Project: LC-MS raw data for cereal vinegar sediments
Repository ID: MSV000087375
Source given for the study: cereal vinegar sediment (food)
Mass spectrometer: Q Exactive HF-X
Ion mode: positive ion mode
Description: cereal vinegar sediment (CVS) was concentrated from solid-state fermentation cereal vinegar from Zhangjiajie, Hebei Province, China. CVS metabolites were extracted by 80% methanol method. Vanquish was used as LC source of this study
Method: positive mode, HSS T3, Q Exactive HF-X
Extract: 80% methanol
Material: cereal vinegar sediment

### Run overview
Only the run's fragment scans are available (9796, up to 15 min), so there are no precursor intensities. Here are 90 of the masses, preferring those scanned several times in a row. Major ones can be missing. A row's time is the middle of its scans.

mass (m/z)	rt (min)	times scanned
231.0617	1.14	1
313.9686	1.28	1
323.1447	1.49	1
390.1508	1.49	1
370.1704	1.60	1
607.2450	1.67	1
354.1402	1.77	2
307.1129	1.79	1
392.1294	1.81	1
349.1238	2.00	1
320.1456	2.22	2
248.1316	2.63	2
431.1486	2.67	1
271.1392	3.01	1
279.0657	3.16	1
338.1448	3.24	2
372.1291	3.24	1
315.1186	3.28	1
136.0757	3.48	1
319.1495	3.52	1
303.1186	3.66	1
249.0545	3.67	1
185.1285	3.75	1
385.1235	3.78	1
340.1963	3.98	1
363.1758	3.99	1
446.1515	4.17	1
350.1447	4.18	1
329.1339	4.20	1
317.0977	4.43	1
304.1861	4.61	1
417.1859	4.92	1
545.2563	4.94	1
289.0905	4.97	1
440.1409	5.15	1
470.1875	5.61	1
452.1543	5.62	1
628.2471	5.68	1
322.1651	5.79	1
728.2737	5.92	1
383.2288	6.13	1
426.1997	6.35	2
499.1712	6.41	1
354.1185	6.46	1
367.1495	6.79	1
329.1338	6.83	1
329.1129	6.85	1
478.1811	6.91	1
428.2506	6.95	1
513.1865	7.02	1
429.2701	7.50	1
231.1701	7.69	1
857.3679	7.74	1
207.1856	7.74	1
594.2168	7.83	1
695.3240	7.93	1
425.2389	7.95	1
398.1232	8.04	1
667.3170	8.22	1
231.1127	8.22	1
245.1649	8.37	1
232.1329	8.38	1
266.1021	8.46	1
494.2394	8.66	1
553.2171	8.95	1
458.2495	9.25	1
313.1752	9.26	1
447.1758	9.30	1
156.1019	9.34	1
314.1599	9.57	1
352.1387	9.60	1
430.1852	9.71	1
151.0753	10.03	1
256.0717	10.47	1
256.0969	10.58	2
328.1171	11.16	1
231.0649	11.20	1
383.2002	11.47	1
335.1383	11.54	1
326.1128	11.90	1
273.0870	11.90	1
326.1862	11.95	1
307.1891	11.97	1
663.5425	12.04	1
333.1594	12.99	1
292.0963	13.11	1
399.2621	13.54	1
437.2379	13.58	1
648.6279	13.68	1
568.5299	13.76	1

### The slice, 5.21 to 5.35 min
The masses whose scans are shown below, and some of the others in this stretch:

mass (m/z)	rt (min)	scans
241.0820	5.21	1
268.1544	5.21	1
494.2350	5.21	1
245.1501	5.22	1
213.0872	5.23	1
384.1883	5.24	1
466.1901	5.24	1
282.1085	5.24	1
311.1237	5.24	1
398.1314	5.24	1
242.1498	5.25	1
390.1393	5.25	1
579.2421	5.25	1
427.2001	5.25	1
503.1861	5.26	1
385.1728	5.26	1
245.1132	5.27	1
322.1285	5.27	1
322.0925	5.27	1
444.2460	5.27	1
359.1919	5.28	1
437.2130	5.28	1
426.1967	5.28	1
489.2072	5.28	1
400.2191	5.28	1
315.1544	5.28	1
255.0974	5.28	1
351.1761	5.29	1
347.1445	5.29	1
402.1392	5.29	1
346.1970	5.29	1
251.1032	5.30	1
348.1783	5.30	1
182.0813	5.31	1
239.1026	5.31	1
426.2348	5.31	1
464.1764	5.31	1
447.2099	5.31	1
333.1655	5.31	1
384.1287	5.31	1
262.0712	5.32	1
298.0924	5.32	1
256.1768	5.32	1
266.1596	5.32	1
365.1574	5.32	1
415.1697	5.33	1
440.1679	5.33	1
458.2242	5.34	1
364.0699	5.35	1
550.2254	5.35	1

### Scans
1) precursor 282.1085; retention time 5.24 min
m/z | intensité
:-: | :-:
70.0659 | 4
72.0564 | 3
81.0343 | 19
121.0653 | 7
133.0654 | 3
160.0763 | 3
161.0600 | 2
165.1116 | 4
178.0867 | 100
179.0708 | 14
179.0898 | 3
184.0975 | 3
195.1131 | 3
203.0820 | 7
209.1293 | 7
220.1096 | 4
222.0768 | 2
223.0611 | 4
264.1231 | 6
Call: Tentative composition C12H16N3O5+. (p = 0.82).
Assigned peaks:
  70.0659 C4H8N+
  81.0343 C5H5O+
  121.0653 C8H9O+ loss of C4H7N3O4
  178.0867 C10H12NO2+ loss of C2H4N2O3
  179.0708 C10H11O3+ loss of C2H5N3O2
  203.0820 C11H11N2O2+ loss of CH5NO3

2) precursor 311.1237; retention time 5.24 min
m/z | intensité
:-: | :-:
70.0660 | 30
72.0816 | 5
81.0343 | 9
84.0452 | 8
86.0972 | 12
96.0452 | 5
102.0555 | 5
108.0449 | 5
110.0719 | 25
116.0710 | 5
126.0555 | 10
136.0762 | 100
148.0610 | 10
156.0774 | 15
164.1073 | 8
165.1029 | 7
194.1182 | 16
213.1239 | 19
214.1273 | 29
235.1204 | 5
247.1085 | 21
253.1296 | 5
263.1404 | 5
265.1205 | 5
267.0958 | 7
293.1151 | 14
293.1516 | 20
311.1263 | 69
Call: Composition C14H19N2O6+; not identified further. (p = 0.99). Class: Carboxylic acids and derivatives.
Assigned peaks:
  70.0660 C4H8N+
  72.0816 C4H10N+
  81.0343 C5H5O+
  84.0452 C4H6NO+
  86.0972 C5H12N+
  96.0452 C5H6NO+
  102.0555 C4H8NO2+
  108.0449 C6H6NO+
  116.0710 C5H10NO2+ loss of C9H9NO4
  126.0555 C6H8NO2+ loss of C8H11NO4
  136.0762 C8H10NO+ loss of C6H9NO5
  148.0610 C5H10NO4+ loss of C9H9NO2
  164.1073 C10H14NO+ loss of C4H5NO5
  165.1029 C9H13N2O+ loss of C5H6O5
  194.1182 C11H16NO2+ loss of C3H3NO4
  213.1239 C10H17N2O3+ loss of C4H2O3
  247.1085 C13H15N2O3+ loss of CH2O2 + H2O
  265.1205 C13H17N2O4+ loss of CH2O2
  293.1151 C14H17N2O5+ loss of H2O
  311.1263 precursor

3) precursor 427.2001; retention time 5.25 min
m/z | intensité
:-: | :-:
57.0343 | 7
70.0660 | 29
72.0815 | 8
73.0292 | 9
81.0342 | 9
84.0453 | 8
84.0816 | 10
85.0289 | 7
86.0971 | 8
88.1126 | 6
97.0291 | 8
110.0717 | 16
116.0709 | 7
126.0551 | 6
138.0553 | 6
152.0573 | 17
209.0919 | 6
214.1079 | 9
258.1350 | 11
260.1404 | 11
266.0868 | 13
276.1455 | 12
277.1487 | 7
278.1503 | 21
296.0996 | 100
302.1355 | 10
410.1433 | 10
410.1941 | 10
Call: Likely formula C17H31NO11 ([M+H]+, ion C17H32NO11+). What was isolated is the M+1 isotope of that ion. (p = 0.89)

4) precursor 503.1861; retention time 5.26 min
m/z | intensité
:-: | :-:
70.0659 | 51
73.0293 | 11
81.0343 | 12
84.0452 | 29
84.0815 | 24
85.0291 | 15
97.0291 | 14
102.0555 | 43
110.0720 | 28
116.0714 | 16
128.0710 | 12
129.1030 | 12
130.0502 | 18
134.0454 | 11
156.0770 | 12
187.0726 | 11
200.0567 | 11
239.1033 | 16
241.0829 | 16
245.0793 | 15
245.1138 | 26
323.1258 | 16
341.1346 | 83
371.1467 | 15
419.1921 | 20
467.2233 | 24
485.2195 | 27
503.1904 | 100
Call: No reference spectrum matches. Formula candidates: C21H31N2O12+, score 0.21. Neutral losses: C5H8O4 to 371.1467, C6H10O5 to 341.1346, C6H12O6 to 323.1258. Fragments with one fitting formula: 156.0770 C6H10N3O2+, 130.0502 C5H8NO3+, 129.1030 C6H13N2O+, 128.0710 C6H10NO2+, 116.0714 C5H10NO2+, 110.0720 C5H8N3+, 102.0555 C4H8NO2+, 97.0291 C5H5O2+, 85.0291 C4H5O2+, 84.0815 C5H10N+, 84.0452 C4H6NO+, 81.0343 C5H5O+, 73.0293 C3H5O2+, 70.0659 C4H8N+.

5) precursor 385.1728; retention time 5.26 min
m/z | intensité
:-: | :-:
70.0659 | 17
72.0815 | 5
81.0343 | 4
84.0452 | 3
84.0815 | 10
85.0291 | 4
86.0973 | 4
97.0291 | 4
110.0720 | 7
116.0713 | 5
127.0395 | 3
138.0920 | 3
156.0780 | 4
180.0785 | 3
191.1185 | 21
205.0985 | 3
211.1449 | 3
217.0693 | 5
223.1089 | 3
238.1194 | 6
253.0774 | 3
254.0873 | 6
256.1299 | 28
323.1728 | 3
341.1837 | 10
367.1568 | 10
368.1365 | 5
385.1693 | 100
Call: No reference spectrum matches. Formula candidates: C17H21N8O3+, score 0.10. Neutral losses: CO2 to 341.1837. Fragments with one fitting formula: 138.0920 C8H12NO+, 127.0395 C6H7O3+, 116.0713 C5H10NO2+, 110.0720 C5H8N3+, 97.0291 C5H5O2+, 86.0973 C5H12N+, 85.0291 C4H5O2+, 84.0815 C5H10N+, 84.0452 C4H6NO+, 81.0343 C5H5O+, 72.0815 C4H10N+, 70.0659 C4H8N+.

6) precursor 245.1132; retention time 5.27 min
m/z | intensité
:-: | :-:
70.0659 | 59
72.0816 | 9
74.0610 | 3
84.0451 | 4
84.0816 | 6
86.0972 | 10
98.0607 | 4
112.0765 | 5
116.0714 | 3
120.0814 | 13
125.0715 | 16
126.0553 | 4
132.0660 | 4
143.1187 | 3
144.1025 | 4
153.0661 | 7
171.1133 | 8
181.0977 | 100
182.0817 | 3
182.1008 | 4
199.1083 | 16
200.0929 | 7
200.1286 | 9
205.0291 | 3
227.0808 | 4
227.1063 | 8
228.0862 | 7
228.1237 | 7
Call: Composition C10H17N2O5+; not identified further. (p = 1.00). Class: Carboxylic acids and derivatives.
Assigned peaks:
  70.0659 C4H8N+ loss of C6H9NO5
  72.0816 C4H10N+ loss of C6H7NO5
  84.0816 C5H10N+ loss of C5H7NO5
  86.0972 C5H12N+ loss of C5H5NO5
  98.0607 C5H8NO+ loss of C5H9NO4
  112.0765 C6H10NO+ loss of C4H7NO4
  120.0814 C8H10N+ loss of C2H7NO5
  125.0715 C6H9N2O+ loss of C4H8O4
  144.1025 C7H14NO2+ loss of C3H3NO3
  153.0661 C7H9N2O2+ loss of C3H8O3
  171.1133 C8H15N2O2+ loss of C2H2O3
  181.0977 C9H13N2O2+ loss of CH2O2 + H2O
  199.1083 C9H15N2O3+ loss of CH2O2
  200.0929 C9H14NO4+ loss of CH3NO

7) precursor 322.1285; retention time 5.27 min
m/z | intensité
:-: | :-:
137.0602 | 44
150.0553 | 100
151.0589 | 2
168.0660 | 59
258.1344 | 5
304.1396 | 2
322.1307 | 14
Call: Likely formula C16H19NO6 ([M+H]+, ion C16H20NO6+). (p = 0.76).
Assigned peaks:
  137.0602 C8H9O2+ loss of C8H11NO4
  150.0553 C8H8NO2+ loss of C8H12O4
  168.0660 C8H10NO3+ loss of C8H10O3
  322.1307 precursor

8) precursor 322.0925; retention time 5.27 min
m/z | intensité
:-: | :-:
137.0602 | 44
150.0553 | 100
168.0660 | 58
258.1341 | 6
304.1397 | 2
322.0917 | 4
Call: Tentative composition C15H16NO7+. (p = 0.63).
Assigned peaks:
  137.0602 C8H9O2+ loss of C7H7NO5
  150.0553 C8H8NO2+ loss of C7H8O5
  168.0660 C8H10NO3+ loss of C7H6O4
  322.0917 precursor

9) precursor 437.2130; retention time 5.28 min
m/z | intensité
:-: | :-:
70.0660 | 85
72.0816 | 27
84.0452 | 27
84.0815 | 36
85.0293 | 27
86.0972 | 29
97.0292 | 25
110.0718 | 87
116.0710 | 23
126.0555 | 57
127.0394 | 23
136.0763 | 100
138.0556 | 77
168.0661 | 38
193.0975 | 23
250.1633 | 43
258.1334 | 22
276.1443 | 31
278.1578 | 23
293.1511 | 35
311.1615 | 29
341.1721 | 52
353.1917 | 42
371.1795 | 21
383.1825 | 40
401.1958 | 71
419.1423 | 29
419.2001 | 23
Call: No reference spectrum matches. No formula scored well. Neutral losses: 3 H2O to 383.1825. Fragments with one fitting formula: 168.0661 C8H10NO3+, 138.0556 C7H8NO2+, 136.0763 C8H10NO+, 127.0394 C6H7O3+, 126.0555 C6H8NO2+, 116.0710 C5H10NO2+, 110.0718 C5H8N3+, 97.0292 C5H5O2+, 86.0972 C5H12N+, 85.0293 C4H5O2+, 84.0815 C5H10N+, 84.0452 C4H6NO+, 72.0816 C4H10N+, 70.0660 C4H8N+.

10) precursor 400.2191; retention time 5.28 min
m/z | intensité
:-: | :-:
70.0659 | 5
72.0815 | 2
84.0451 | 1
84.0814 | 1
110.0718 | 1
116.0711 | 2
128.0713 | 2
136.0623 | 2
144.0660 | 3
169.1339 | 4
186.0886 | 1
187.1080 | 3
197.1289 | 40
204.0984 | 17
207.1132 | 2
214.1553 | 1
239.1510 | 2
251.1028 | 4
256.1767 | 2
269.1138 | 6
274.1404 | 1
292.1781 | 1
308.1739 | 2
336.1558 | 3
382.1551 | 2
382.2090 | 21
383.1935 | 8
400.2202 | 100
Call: Composition C17H30N5O6+; not identified further. (p = 0.96).
Assigned peaks:
  70.0659 C4H8N+
  72.0815 C4H10N+
  116.0711 C5H10NO2+
  128.0713 C6H10NO2+
  144.0660 C6H10NO3+
  169.1339 C9H17N2O+
  187.1080 C8H15N2O3+
  197.1289 C10H17N2O2+
  204.0984 C7H14N3O4+ loss of C10H16N2O2
  207.1132 C11H15N2O2+ loss of C6H15N3O4
  269.1138 C12H17N2O5+ loss of C5H13N3O
  308.1739 C14H22N5O3+ loss of C3H8O3
  336.1558 C16H22N3O5+
  382.2090 C17H28N5O5+ loss of H2O
  383.1935 C17H27N4O6+ loss of NH3
  400.2202 precursor

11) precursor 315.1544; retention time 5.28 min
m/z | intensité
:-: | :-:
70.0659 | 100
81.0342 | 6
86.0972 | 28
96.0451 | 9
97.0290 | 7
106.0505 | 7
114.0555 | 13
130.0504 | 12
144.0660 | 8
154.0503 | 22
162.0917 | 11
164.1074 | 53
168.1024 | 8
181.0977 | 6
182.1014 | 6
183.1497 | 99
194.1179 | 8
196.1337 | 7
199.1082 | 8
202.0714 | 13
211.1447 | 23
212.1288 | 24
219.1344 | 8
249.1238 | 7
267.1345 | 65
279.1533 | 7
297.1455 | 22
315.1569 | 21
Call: Composition C14H23N2O6+; not identified further. (p = 0.99).
Assigned peaks:
  70.0659 C4H8N+
  81.0342 C5H5O+
  86.0972 C5H12N+
  96.0451 C5H6NO+
  97.0290 C5H5O2+
  106.0505 C3H8NO3+
  114.0555 C5H8NO2+
  130.0504 C5H8NO3+ loss of C9H15NO3
  144.0660 C6H10NO3+ loss of C8H13NO3
  154.0503 C7H8NO3+ loss of C7H15NO3
  162.0917 C10H12NO+ loss of C4H11NO5
  164.1074 C10H14NO+ loss of C4H9NO5
  168.1024 C9H14NO2+ loss of C5H9NO4
  181.0977 C9H13N2O2+ loss of C5H10O4
  183.1497 C10H19N2O+ loss of C4H4O5
  194.1179 C11H16NO2+ loss of C3H7NO4
  196.1337 C11H18NO2+ loss of C3H5NO4
  199.1082 C9H15N2O3+ loss of C5H8O3
  202.0714 C8H12NO5+ loss of C6H11NO
  211.1447 C11H19N2O2+ loss of C3H4O4
  212.1288 C11H18NO3+ loss of C3H5NO3
  219.1344 C9H19N2O4+ loss of C5H4O2
  249.1238 C13H17N2O3+
  267.1345 C13H19N2O4+ loss of CH4O2
  297.1455 C14H21N2O5+ loss of H2O
  315.1569 precursor

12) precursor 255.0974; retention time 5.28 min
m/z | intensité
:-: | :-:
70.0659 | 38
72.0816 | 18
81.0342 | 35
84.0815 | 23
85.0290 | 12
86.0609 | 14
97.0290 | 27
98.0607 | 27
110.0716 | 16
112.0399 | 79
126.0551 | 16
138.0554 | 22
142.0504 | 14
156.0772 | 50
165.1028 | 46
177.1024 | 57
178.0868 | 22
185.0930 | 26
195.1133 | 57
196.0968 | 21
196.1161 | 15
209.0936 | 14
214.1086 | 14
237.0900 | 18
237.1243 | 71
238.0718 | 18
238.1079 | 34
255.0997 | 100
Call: Tentative composition C11H15N2O5+. This ion alone may not settle the call. (p = 0.84).
Assigned peaks:
  70.0659 C4H8N+ loss of C7H7NO5
  72.0816 C4H10N+ loss of C7H5NO5
  81.0342 C5H5O+ loss of C6H10N2O4
  84.0815 C5H10N+ loss of C6H5NO5
  85.0290 C4H5O2+ loss of C7H10N2O3
  86.0609 C4H8NO+ loss of C7H7NO4
  97.0290 C5H5O2+ loss of C6H10N2O3
  98.0607 C5H8NO+ loss of C6H7NO4
  112.0399 C5H6NO2+ loss of C6H9NO3
  126.0551 C6H8NO2+ loss of C5H7NO3
  138.0554 C7H8NO2+ loss of C4H7NO3
  142.0504 C6H8NO3+ loss of C5H7NO2
  165.1028 C9H13N2O+ loss of C2H2O4
  177.1024 C10H13N2O+ loss of CH2O4
  178.0868 C10H12NO2+ loss of CH3NO3
  185.0930 C8H13N2O3+ loss of C3H2O2
  196.0968 C10H14NO3+ loss of CHNO2
  209.0936 C10H13N2O3+ loss of CH2O2
  238.0718 C11H12NO5+ loss of NH3
  255.0997 precursor

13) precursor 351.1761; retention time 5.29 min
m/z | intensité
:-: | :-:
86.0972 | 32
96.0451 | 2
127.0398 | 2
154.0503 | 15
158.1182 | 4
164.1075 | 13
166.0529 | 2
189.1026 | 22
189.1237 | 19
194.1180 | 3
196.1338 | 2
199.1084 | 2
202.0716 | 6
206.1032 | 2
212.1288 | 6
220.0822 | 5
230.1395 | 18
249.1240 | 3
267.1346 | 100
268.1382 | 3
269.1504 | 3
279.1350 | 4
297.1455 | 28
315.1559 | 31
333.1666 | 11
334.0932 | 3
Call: Likely formula C14H26N2O8 ([M+H]+, ion C14H27N2O8+). (p = 0.98). Class: Carboxylic acids and derivatives.
Candidates for C14H26N2O8 [M+H]+, with the chance of each:
  CC(C)CC(NCC(=O)C(O)C(O)C(O)CO)C(=O)NCC(=O)O (in silico): 10%
  CC(C)CC(NC(C=O)C(O)C(O)C(O)CO)C(=O)NCC(=O)O (in silico): 3%
  not listed: 87%
Assigned peaks:
  86.0972 C5H12N+
  154.0503 C7H8NO3+
  158.1182 C8H16NO2+ loss of C6H11NO6
  164.1075 C10H14NO+
  189.1026 C11H13N2O+
  189.1237 C8H17N2O3+ loss of C6H10O5
  202.0716 C8H12NO5+ loss of C6H15NO3
  212.1288 C11H18NO3+ loss of C3H9NO5
  220.0822 C8H14NO6+ loss of C6H13NO2
  230.1395 C11H20NO4+ loss of C3H7NO4
  267.1346 C13H19N2O4+
  297.1455 C14H21N2O5+ loss of 3 H2O
  315.1559 C14H23N2O6+ loss of 2 H2O
  333.1666 C14H25N2O7+ loss of H2O

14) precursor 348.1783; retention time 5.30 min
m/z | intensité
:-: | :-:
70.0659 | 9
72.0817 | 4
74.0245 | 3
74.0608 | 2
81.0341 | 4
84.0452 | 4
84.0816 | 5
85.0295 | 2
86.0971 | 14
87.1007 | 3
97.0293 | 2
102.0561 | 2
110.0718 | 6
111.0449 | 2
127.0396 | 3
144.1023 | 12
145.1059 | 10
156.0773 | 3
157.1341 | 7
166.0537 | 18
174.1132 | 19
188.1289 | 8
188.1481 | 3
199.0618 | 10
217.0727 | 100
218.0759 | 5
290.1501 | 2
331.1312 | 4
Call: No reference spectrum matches. No formula scored well. Fragments with one fitting formula: 174.1132 C8H16NO3+, 157.1341 C8H17N2O+, 144.1023 C7H14NO2+, 110.0718 C5H8N3+, 86.0971 C5H12N+, 70.0659 C4H8N+.

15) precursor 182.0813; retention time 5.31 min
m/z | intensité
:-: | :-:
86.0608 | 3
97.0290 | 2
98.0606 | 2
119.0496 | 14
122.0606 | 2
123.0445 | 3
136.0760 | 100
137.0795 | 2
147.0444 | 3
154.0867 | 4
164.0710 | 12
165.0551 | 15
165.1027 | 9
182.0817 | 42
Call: Composition C9H12NO3+; not identified further. (p = 1.00).
Assigned peaks:
  119.0496 C8H7O+ loss of CH5NO2
  136.0760 C8H10NO+ loss of CH2O2
  154.0867 C8H12NO2+ loss of CO
  164.0710 C9H10NO2+ loss of H2O
  165.0551 C9H9O3+ loss of NH3
  182.0817 precursor

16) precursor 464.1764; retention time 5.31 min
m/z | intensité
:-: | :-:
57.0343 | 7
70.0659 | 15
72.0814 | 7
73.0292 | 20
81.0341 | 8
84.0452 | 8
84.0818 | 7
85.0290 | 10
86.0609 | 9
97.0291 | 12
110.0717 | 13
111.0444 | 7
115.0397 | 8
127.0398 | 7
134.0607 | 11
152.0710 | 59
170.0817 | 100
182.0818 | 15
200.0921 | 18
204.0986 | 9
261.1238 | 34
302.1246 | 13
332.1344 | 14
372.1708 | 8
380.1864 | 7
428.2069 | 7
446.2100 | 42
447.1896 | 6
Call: Likely formula C19H29NO12 ([M+H]+, ion C19H30NO12+). (p = 0.96).
Assigned peaks:
  57.0343 C3H5O+
  70.0659 C4H8N+
  72.0814 C4H10N+
  73.0292 C3H5O2+
  81.0341 C5H5O+
  84.0452 C4H6NO+
  84.0818 C5H10N+
  85.0290 C4H5O2+
  86.0609 C4H8NO+
  97.0291 C5H5O2+
  111.0444 C6H7O2+
  115.0397 C5H7O3+
  127.0398 C6H7O3+
  134.0607 C8H8NO+
  152.0710 C8H10NO2+
  170.0817 C8H12NO3+
  182.0818 C9H12NO3+
  200.0921 C9H14NO4+
  302.1246 C13H20NO7+ loss of C6H10O5
  332.1344 C14H22NO8+ loss of C5H8O4

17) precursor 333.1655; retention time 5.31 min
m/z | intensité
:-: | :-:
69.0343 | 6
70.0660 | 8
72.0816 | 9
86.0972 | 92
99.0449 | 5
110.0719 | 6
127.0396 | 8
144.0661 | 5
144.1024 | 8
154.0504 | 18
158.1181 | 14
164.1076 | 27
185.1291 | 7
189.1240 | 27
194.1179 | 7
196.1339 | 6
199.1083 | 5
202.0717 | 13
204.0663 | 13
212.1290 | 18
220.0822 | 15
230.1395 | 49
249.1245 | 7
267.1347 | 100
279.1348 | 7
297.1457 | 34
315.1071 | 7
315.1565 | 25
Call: Composition C14H25N2O7+; not identified further. (p = 0.99).
Assigned peaks:
  69.0343 C4H5O+
  70.0660 C4H8N+
  72.0816 C4H10N+
  86.0972 C5H12N+
  99.0449 C5H7O2+
  127.0396 C6H7O3+
  144.0661 C6H10NO3+ loss of C8H15NO4
  144.1024 C7H14NO2+ loss of C7H11NO5
  154.0504 C7H8NO3+ loss of C7H17NO4
  158.1181 C8H16NO2+ loss of C6H9NO5
  164.1076 C10H14NO+ loss of C4H11NO6
  185.1291 C9H17N2O2+ loss of C5H8O5
  189.1240 C8H17N2O3+ loss of C6H8O4
  194.1179 C11H16NO2+ loss of C3H9NO5
  196.1339 C11H18NO2+ loss of C3H7NO5
  199.1083 C9H15N2O3+ loss of C5H10O4
  202.0717 C8H12NO5+ loss of C6H13NO2
  204.0663 C11H10NO3+
  212.1290 C11H18NO3+ loss of C3H7NO4
  220.0822 C8H14NO6+ loss of C6H11NO
  230.1395 C11H20NO4+ loss of C3H5NO3
  249.1245 C13H17N2O3+
  267.1347 C13H19N2O4+
  279.1348 C14H19N2O4+ loss of 3 H2O
  297.1457 C14H21N2O5+ loss of 2 H2O
  315.1565 C14H23N2O6+ loss of H2O

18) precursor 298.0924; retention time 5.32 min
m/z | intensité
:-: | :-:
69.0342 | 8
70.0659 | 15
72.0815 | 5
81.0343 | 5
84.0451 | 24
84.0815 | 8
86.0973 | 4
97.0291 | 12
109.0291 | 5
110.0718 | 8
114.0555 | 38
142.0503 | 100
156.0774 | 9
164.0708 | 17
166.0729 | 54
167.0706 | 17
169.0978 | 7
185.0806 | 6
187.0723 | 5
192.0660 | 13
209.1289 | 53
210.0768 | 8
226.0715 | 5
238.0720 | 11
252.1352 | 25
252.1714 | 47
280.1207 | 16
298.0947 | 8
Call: Likely formula C13H15NO7 ([M+H]+, ion C13H16NO7+). (p = 0.85).
Assigned peaks:
  69.0342 C4H5O+
  70.0659 C4H8N+
  72.0815 C4H10N+
  81.0343 C5H5O+
  84.0451 C4H6NO+
  84.0815 C5H10N+
  86.0973 C5H12N+
  97.0291 C5H5O2+
  109.0291 C6H5O2+ loss of C7H11NO5
  114.0555 C5H8NO2+ loss of C8H8O5
  142.0503 C6H8NO3+ loss of C7H8O4
  164.0708 C9H10NO2+ loss of C4H6O5
  167.0706 C9H11O3+ loss of C4H5NO4
  192.0660 C10H10NO3+ loss of C3H6O4
  210.0768 C10H12NO4+ loss of C3H4O3
  226.0715 C10H12NO5+ loss of C3H4O2
  238.0720 C11H12NO5+ loss of C2H4O2
  298.0947 precursor

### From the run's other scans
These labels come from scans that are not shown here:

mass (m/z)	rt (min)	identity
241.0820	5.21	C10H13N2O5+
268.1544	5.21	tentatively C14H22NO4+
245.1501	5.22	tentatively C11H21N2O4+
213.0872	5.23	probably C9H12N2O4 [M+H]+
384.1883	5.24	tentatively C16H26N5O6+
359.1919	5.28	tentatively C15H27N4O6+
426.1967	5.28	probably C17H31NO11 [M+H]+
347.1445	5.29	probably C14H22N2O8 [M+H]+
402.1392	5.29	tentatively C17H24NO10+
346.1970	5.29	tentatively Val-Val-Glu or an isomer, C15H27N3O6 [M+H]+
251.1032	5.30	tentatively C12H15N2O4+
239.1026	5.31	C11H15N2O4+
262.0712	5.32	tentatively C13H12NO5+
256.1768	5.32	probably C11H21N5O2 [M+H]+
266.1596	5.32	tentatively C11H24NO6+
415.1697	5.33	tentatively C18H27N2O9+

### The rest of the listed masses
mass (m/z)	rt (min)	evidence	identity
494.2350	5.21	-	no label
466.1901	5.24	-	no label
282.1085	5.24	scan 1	tentatively C12H16N3O5+
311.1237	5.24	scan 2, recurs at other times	C14H19N2O6+ (perhaps background, or a peak's tail)
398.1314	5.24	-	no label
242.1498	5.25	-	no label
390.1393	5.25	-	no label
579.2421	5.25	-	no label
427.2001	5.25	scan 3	perhaps an isotope peak of C17H32NO11+
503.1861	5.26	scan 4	no label
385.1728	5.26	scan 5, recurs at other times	no label (perhaps background, or a peak's tail)
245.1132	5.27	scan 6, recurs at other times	C10H17N2O5+ (perhaps background, or a peak's tail)
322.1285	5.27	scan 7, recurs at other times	probably C16H19NO6 [M+H]+ (perhaps background, or a peak's tail)
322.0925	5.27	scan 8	tentatively C15H16NO7+
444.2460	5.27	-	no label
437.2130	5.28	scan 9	no label
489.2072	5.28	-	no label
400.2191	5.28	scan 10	C17H30N5O6+
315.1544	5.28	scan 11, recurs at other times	C14H23N2O6+ (perhaps background, or a peak's tail)
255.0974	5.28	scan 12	tentatively C11H15N2O5+
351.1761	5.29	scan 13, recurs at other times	probably C14H26N2O8 [M+H]+ (perhaps background, or a peak's tail)
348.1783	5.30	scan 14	no label
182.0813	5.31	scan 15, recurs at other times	C9H12NO3+ (perhaps background, or a peak's tail)
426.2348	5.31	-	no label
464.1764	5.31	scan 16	probably C19H29NO12 [M+H]+
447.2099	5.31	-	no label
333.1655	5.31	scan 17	C14H25N2O7+
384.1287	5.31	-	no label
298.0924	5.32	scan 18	probably C13H15NO7 [M+H]+
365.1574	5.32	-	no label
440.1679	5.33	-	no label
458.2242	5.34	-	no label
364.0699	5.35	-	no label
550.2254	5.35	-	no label